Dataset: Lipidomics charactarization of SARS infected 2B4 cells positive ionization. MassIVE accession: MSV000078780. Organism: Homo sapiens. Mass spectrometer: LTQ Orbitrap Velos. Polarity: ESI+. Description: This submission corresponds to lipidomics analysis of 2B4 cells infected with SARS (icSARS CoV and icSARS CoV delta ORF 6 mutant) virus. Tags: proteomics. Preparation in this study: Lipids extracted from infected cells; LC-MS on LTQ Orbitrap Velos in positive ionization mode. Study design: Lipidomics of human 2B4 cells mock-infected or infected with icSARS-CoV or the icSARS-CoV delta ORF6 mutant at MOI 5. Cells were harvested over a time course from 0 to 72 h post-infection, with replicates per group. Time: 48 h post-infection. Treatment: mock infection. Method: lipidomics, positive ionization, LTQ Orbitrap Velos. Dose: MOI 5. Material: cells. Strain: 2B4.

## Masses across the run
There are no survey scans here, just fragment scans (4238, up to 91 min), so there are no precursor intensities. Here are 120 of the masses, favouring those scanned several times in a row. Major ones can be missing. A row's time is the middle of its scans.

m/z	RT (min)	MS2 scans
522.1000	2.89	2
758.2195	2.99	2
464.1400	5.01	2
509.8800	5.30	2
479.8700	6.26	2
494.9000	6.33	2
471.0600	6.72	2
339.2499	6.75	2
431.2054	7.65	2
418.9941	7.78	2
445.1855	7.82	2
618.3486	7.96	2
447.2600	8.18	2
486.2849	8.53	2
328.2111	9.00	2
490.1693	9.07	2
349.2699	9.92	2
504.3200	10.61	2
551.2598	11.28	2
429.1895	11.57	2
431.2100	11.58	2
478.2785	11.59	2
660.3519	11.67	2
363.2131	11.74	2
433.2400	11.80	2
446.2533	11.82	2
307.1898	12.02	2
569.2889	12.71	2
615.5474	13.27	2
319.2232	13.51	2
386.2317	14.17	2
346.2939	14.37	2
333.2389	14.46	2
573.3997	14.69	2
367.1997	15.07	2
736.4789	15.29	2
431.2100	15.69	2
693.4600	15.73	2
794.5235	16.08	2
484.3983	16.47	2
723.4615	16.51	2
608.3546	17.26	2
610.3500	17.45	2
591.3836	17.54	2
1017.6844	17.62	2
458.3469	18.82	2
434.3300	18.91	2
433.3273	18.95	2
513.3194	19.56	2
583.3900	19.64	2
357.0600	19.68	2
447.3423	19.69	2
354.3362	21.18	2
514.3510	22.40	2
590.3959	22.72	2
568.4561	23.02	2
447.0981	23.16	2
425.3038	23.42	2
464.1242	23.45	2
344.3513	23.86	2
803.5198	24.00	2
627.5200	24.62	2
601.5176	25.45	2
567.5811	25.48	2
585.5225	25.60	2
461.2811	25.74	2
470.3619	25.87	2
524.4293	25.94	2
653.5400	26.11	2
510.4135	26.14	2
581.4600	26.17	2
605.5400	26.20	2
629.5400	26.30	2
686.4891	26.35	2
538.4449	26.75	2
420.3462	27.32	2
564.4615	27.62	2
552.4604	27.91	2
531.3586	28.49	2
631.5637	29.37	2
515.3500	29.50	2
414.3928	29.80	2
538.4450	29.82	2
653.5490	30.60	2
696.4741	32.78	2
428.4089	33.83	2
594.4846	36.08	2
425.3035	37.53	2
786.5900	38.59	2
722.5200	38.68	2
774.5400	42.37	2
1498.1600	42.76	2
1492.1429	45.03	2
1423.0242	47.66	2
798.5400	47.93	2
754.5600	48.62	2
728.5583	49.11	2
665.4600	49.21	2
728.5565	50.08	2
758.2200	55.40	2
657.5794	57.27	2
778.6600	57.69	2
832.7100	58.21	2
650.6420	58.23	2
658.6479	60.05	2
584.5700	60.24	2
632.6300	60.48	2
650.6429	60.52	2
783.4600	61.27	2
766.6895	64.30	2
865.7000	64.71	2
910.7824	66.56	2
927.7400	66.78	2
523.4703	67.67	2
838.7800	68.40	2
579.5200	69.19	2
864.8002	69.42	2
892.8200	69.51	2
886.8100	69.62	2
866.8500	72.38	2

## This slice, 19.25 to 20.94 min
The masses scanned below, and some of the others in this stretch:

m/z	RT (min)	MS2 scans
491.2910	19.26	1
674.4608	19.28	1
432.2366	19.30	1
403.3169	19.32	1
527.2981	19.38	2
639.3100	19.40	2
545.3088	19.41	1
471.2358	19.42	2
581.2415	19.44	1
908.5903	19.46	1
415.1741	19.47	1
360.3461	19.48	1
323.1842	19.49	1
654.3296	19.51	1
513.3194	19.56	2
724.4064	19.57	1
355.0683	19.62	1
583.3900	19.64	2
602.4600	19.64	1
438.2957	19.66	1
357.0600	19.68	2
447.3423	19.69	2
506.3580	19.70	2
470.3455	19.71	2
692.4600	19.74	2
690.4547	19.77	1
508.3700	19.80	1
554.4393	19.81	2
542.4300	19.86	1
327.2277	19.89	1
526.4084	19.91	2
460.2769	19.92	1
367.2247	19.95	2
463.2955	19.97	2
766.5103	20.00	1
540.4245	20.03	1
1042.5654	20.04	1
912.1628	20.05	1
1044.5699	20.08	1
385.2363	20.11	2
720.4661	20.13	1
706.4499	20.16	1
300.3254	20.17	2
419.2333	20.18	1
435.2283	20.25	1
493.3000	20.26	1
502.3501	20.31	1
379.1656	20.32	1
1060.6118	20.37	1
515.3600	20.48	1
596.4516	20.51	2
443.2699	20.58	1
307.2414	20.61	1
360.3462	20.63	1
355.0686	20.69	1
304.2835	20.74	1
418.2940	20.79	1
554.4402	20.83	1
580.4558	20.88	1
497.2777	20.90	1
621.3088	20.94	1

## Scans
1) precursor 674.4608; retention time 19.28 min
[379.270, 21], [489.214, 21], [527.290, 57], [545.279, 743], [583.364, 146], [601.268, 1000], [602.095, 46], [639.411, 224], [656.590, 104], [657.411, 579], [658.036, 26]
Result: Best ion formula, uncertain: C39H64NO8+. A better scan would help confirm this. Much of the strong signal is not assigned to this ion.

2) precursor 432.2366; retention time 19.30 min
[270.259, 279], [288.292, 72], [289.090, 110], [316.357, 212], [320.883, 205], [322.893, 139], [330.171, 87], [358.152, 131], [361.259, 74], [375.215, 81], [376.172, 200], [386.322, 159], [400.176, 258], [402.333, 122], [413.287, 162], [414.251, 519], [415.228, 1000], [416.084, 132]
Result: Best ion formula, uncertain: C24H34NO6+. A better scan would help confirm this. Much of the strong signal is not assigned to this ion.

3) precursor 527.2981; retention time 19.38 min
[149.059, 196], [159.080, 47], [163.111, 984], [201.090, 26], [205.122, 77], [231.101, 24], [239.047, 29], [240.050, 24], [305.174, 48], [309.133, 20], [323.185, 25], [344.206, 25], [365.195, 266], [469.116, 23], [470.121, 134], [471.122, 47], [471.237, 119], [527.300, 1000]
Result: C31H43O7+; most likely C31H42O7 as [M+H]+. No structure assigned.
Structure candidates, most likely first:
CC(C)(C)c1cc(CCC(=O)OCC2(COC(=O)CCc3ccc(O)c(C(C)(C)C)c3)COC2)ccc1O as [M+H]+ (in silico) 0.17
CC(C)(C)c1cc(CCC(=O)OCC(CO)(CO)COC(=O)CCc2ccc(O)c(C(C)(C)C)c2)ccc1O as [M+H-H2O]+ 0.10
other 0.73
Assigned peaks:
149.059 C9H9O2+
159.080 C11H11O+
163.111 C11H15O+
205.122 C13H17O2+
305.174 C18H25O4+
365.195 C20H29O6+ loss of C11H14O
471.237 C27H35O7+ loss of C4H8
527.300 C31H43O7+ precursor

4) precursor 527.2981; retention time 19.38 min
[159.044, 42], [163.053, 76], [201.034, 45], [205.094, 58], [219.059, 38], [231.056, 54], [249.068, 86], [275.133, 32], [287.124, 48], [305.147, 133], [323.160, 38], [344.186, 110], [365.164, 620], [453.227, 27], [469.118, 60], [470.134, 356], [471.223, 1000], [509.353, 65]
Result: Best ion formula, uncertain: C31H43O7+. A better scan would help confirm this. Much of the strong signal is not assigned to this ion.

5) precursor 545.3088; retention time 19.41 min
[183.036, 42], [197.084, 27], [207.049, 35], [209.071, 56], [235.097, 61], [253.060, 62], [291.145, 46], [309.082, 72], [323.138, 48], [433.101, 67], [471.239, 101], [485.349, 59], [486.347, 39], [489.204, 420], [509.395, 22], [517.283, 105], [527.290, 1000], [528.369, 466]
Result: Best ion formula, uncertain: C31H45O8+. This ion alone may not settle the call.

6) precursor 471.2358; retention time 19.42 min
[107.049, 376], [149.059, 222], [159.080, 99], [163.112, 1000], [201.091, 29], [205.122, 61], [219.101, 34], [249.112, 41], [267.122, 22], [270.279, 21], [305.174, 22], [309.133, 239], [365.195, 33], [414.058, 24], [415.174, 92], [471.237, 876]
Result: C27H35O7+; most likely C27H34O7 as [M+H]+. No structure assigned.
Structure candidates for C27H34O7 [M+H]+, most likely first:
CC(C)(C)c1cc(CCC(=O)OCC2(COC(=O)CCc3ccc(O)cc3)COC2)ccc1O (in silico) 0.17
other 0.83
Assigned peaks:
107.049 C7H7O+
149.059 C9H9O2+
159.080 C11H11O+
163.112 C11H15O+
205.122 C13H17O2+
249.112 C14H17O4+
309.133 C16H21O6+ loss of C11H14O
415.174 C23H27O7+ loss of C4H8
471.237 C27H35O7+ precursor

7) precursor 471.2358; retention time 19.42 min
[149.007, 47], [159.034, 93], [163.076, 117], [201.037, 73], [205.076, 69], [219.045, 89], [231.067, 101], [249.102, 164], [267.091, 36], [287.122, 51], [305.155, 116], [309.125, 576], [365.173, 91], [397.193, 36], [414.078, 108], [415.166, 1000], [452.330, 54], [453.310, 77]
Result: The ion is C27H35O7+. A better scan would help confirm this. Much of the strong signal is not assigned to this ion.

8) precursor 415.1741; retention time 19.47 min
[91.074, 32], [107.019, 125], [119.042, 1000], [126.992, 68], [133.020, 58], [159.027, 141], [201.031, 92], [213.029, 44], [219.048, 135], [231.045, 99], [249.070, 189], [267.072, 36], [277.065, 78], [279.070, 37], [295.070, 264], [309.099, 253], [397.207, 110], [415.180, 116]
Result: The ion is C23H27O7+. A better scan would help confirm this. Much of the strong signal is not assigned to this ion.

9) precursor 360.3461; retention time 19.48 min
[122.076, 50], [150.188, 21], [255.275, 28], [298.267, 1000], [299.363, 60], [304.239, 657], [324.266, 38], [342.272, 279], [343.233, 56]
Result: Best ion formula, uncertain: C21H46NO3+. A better scan would help confirm this. Much of the strong signal is not assigned to this ion.

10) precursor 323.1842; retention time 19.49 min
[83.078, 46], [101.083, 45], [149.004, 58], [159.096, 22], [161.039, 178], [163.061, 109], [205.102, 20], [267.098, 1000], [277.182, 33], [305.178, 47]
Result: Best ion formula, uncertain: C18H27O5+. A better scan would help confirm this. Much of the strong signal is not assigned to this ion.

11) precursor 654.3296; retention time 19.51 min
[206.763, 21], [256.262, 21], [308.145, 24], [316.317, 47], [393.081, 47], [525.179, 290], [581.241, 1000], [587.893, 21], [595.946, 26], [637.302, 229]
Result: Best ion formula, uncertain: C33H54NO8P2+.
Structure candidates for C33H50O8P2 [M+NH4]+, most likely first:
CC(C)(C)c1ccc(OP2(=O)OCC3(CO2)COP(=O)(Oc2ccc(C(C)(C)C)cc2C(C)(C)C)OC3)c(C(C)(C)C)c1 0.33
other 0.67
Assigned peaks:
525.179 C25H35O8P2+ loss of C8H19N
581.241 C29H43O8P2+ loss of C4H11N
637.302 C33H51O8P2+ loss of NH3

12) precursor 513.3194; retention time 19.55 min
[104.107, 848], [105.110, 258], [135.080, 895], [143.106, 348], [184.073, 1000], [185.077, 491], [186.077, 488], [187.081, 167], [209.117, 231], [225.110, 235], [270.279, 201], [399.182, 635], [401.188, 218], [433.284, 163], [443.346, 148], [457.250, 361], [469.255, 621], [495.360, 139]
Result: Fragments with one fitting formula: 135.080 C9H11O+, 104.107 C5H14NO+. Commonly read as 104.107 (choline), though other structures fit.

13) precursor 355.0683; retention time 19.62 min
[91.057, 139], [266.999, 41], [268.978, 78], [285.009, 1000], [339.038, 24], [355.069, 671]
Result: Reads as siloxane background ion.

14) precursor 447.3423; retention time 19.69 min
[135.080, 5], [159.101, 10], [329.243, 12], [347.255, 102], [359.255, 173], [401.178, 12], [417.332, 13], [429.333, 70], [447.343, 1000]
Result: Best ion formula, uncertain: C26H48NaO4+. A better scan would help confirm this.
Assigned peaks:
159.101 C8H15O3+
347.255 C20H36NaO3+ loss of C6H12O
359.255 C21H36NaO3+ loss of C5H12O
417.332 C25H46NaO3+ loss of CH2O
429.333 C26H46NaO3+ loss of H2O
447.343 C26H48NaO4+ precursor

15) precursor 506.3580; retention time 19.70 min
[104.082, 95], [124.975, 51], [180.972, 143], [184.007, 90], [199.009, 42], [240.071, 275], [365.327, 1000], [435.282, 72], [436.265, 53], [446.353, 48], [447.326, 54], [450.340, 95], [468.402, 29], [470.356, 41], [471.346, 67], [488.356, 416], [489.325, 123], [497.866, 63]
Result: C26H53NO6P+; most likely C26H52NO6P as [M+H]+. No structure assigned. Likely class: Glycerophospholipids. A better scan would help confirm this.

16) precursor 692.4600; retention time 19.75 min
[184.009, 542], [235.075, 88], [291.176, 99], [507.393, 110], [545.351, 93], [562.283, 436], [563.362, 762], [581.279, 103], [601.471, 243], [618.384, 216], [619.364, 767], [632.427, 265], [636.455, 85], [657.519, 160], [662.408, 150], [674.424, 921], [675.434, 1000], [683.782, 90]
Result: Best ion formula, uncertain: C41H62N3O6+. A better scan would help confirm this.

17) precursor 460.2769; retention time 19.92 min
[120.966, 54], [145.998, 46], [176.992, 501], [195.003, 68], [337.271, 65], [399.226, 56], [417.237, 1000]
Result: Tentatively the lipid LPE O-16:1 (C21H44NO6P, [M+Na]+).
Assigned peaks:
145.998 C2H6NNaO3P+
176.992 C3H7NaO5P+
195.003 C3H9NaO6P+
337.271 C19H38NaO3+ loss of C2H6NO3P
399.226 C19H37NaO5P+ loss of C2H7NO
417.237 C19H39NaO6P+ loss of C2H5N

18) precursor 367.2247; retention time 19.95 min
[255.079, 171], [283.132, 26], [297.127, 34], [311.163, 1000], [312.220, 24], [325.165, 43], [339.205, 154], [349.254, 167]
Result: Losses from the precursor: C4H8 to 311.163. Candidate ion formulas, none certain: C24H31O3+ 0.38.

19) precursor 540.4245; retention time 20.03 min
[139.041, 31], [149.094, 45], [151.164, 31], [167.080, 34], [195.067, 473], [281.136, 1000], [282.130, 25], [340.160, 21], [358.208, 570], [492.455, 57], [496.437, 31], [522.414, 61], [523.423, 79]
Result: Best ion formula, uncertain: C31H58NO6+.

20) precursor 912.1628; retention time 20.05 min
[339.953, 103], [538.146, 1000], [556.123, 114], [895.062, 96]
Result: Likely 3-Hydroxy-3-methylglutaryl-CoA, CC(O)(CC(=O)O)CC(=O)SCCNC(=O)CCNC(=O)C(O)C(C)(C)COP(=O)(O)OP(=O)(O)OCC1OC(n2cnc3c(N)ncnc32)C(O)C1OP(=O)(O)O or a close isomer (C27H44N7O20P3S, [M+H]+).
Structure candidates for C27H44N7O20P3S [M+H]+, most likely first:
3-Hydroxy-3-methylglutaryl-CoA, CC(O)(CC(=O)O)CC(=O)SCCNC(=O)CCNC(=O)C(O)C(C)(C)COP(=O)(O)OP(=O)(O)OCC1OC(n2cnc3c(N)ncnc32)C(O)C1OP(=O)(O)O 0.48
3-Hydroxyadipyl-CoA, CC(C)(COP(=O)(O)OP(=O)(O)OCC1OC(n2cnc3c(N)ncnc32)C(O)C1OP(=O)(O)O)C(O)C(=O)NCCC(=O)NCCSC(=O)CC(O)CCC(=O)O 0.10
2-hydroxyadipoyl-CoA, CC(C)(COP(=O)(O)OP(=O)(O)OCC1OC(n2cnc3c(N)ncnc32)C(O)C1OP(=O)(O)O)C(O)C(=O)NCCC(=O)NCCSC(=O)C(O)CCCC(=O)O 0.05
CC(O)(CCC(=O)SCCNC(=O)CCNC(=O)C(O)C(C)(C)COP(=O)(O)OP(=O)(O)OCC1OC(n2cnc3c(N)ncnc32)C(O)C1OP(=O)(O)O)C(=O)O 0.04
other 0.33

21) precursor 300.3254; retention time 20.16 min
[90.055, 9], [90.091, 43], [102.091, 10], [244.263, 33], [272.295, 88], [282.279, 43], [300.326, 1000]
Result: The ion is C19H42NO+.
Assigned peaks:
90.091 C4H12NO+
102.091 C5H12NO+ loss of C14H30
244.263 C15H34NO+ loss of C4H8
272.295 C17H38NO+ loss of C2H4
300.326 C19H42NO+ precursor

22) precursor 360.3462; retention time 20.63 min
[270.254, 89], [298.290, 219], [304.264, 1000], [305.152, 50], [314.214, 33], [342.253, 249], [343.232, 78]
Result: Best ion formula, uncertain: C21H46NO3+. A better scan would help confirm this. Much of the strong signal is not assigned to this ion.

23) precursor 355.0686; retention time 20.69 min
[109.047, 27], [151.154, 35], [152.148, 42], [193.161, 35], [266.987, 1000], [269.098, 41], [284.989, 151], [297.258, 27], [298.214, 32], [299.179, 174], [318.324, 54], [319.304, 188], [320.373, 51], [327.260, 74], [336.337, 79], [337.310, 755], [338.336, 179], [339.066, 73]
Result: Reads as siloxane background ion. A better scan would help confirm this.

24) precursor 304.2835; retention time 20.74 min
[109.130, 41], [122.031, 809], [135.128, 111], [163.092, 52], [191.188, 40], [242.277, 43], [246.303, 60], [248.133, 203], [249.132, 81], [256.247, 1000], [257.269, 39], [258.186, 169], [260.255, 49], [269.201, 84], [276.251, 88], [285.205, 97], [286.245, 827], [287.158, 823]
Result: The ion is C17H38NO3+. A better scan would help confirm this. Much of the strong signal is not assigned to this ion.

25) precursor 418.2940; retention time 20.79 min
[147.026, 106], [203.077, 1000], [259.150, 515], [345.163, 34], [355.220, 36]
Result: Best ion formula, uncertain: C25H40NO4+. A better scan would help confirm this. Much of the strong signal is not assigned to this ion.

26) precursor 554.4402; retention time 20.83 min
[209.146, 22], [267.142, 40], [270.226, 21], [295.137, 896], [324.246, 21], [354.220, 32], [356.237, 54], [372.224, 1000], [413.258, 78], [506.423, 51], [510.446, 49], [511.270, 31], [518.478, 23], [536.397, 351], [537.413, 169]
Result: The ion is C32H60NO6+. A better scan would help confirm this.

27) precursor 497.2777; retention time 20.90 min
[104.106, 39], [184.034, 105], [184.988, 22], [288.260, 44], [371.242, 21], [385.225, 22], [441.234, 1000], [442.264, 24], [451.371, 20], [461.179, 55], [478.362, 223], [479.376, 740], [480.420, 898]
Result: The ion is C28H43NaO4P+. This ion alone may not settle the call. Much of the strong signal is not assigned to this ion.

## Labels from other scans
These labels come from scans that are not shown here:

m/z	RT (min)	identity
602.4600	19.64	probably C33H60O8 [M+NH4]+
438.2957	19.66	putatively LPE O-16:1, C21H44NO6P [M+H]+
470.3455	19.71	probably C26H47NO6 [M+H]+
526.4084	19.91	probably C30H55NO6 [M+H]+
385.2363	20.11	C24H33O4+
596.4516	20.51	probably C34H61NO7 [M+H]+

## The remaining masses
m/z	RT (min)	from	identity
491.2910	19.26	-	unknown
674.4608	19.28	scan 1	tentatively C39H64NO8+ (the spectrum may be mixed)
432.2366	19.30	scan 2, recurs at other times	tentatively C24H34NO6+ (the spectrum may be mixed) (perhaps background, or a peak's tail)
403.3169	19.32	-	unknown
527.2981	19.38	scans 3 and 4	probably C31H42O7 [M+H]+
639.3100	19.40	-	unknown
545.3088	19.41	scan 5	tentatively C31H45O8+
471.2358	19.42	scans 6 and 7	probably C27H34O7 [M+H]+
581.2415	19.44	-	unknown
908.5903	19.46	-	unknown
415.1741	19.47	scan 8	probably C23H27O7+ (the spectrum may be mixed)
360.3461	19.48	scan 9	tentatively C21H46NO3+ (the spectrum may be mixed)
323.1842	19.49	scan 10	tentatively C18H27O5+ (the spectrum may be mixed)
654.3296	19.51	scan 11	tentatively C33H54NO8P2+
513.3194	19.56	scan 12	unknown
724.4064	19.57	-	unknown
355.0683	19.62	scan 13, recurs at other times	probably a siloxane background ion (perhaps background, or a peak's tail)
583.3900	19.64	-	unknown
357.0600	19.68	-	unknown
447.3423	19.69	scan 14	tentatively C26H48NaO4+
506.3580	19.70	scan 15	probably C26H52NO6P [M+H]+
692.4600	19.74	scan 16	tentatively C41H62N3O6+
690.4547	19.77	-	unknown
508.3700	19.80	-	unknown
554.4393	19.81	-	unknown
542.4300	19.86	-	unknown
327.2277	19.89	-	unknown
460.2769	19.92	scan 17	tentatively LPE O-16:1, C21H44NO6P [M+Na]+
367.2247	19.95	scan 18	unknown
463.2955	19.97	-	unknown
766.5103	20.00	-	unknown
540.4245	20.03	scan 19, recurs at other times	tentatively C31H58NO6+ (perhaps background, or a peak's tail)
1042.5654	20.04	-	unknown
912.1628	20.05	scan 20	likely 3-Hydroxy-3-methylglutaryl-CoA or an isomer, C27H44N7O20P3S [M+H]+
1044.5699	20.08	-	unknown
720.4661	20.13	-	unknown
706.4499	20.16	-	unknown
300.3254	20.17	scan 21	C19H42NO+
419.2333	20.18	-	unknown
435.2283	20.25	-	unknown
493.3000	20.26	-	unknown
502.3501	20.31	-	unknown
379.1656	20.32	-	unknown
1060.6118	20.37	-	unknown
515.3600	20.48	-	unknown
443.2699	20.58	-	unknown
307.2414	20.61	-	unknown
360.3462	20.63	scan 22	tentatively C21H46NO3+ (the spectrum may be mixed)
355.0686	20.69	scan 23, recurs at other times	probably a siloxane background ion (perhaps background, or a peak's tail)
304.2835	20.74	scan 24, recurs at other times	probably C17H38NO3+ (the spectrum may be mixed) (perhaps background, or a peak's tail)
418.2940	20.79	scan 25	tentatively C25H40NO4+ (the spectrum may be mixed)
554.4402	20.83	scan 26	probably C32H60NO6+
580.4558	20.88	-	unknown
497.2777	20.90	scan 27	probably C28H43NaO4P+ (the spectrum may be mixed)
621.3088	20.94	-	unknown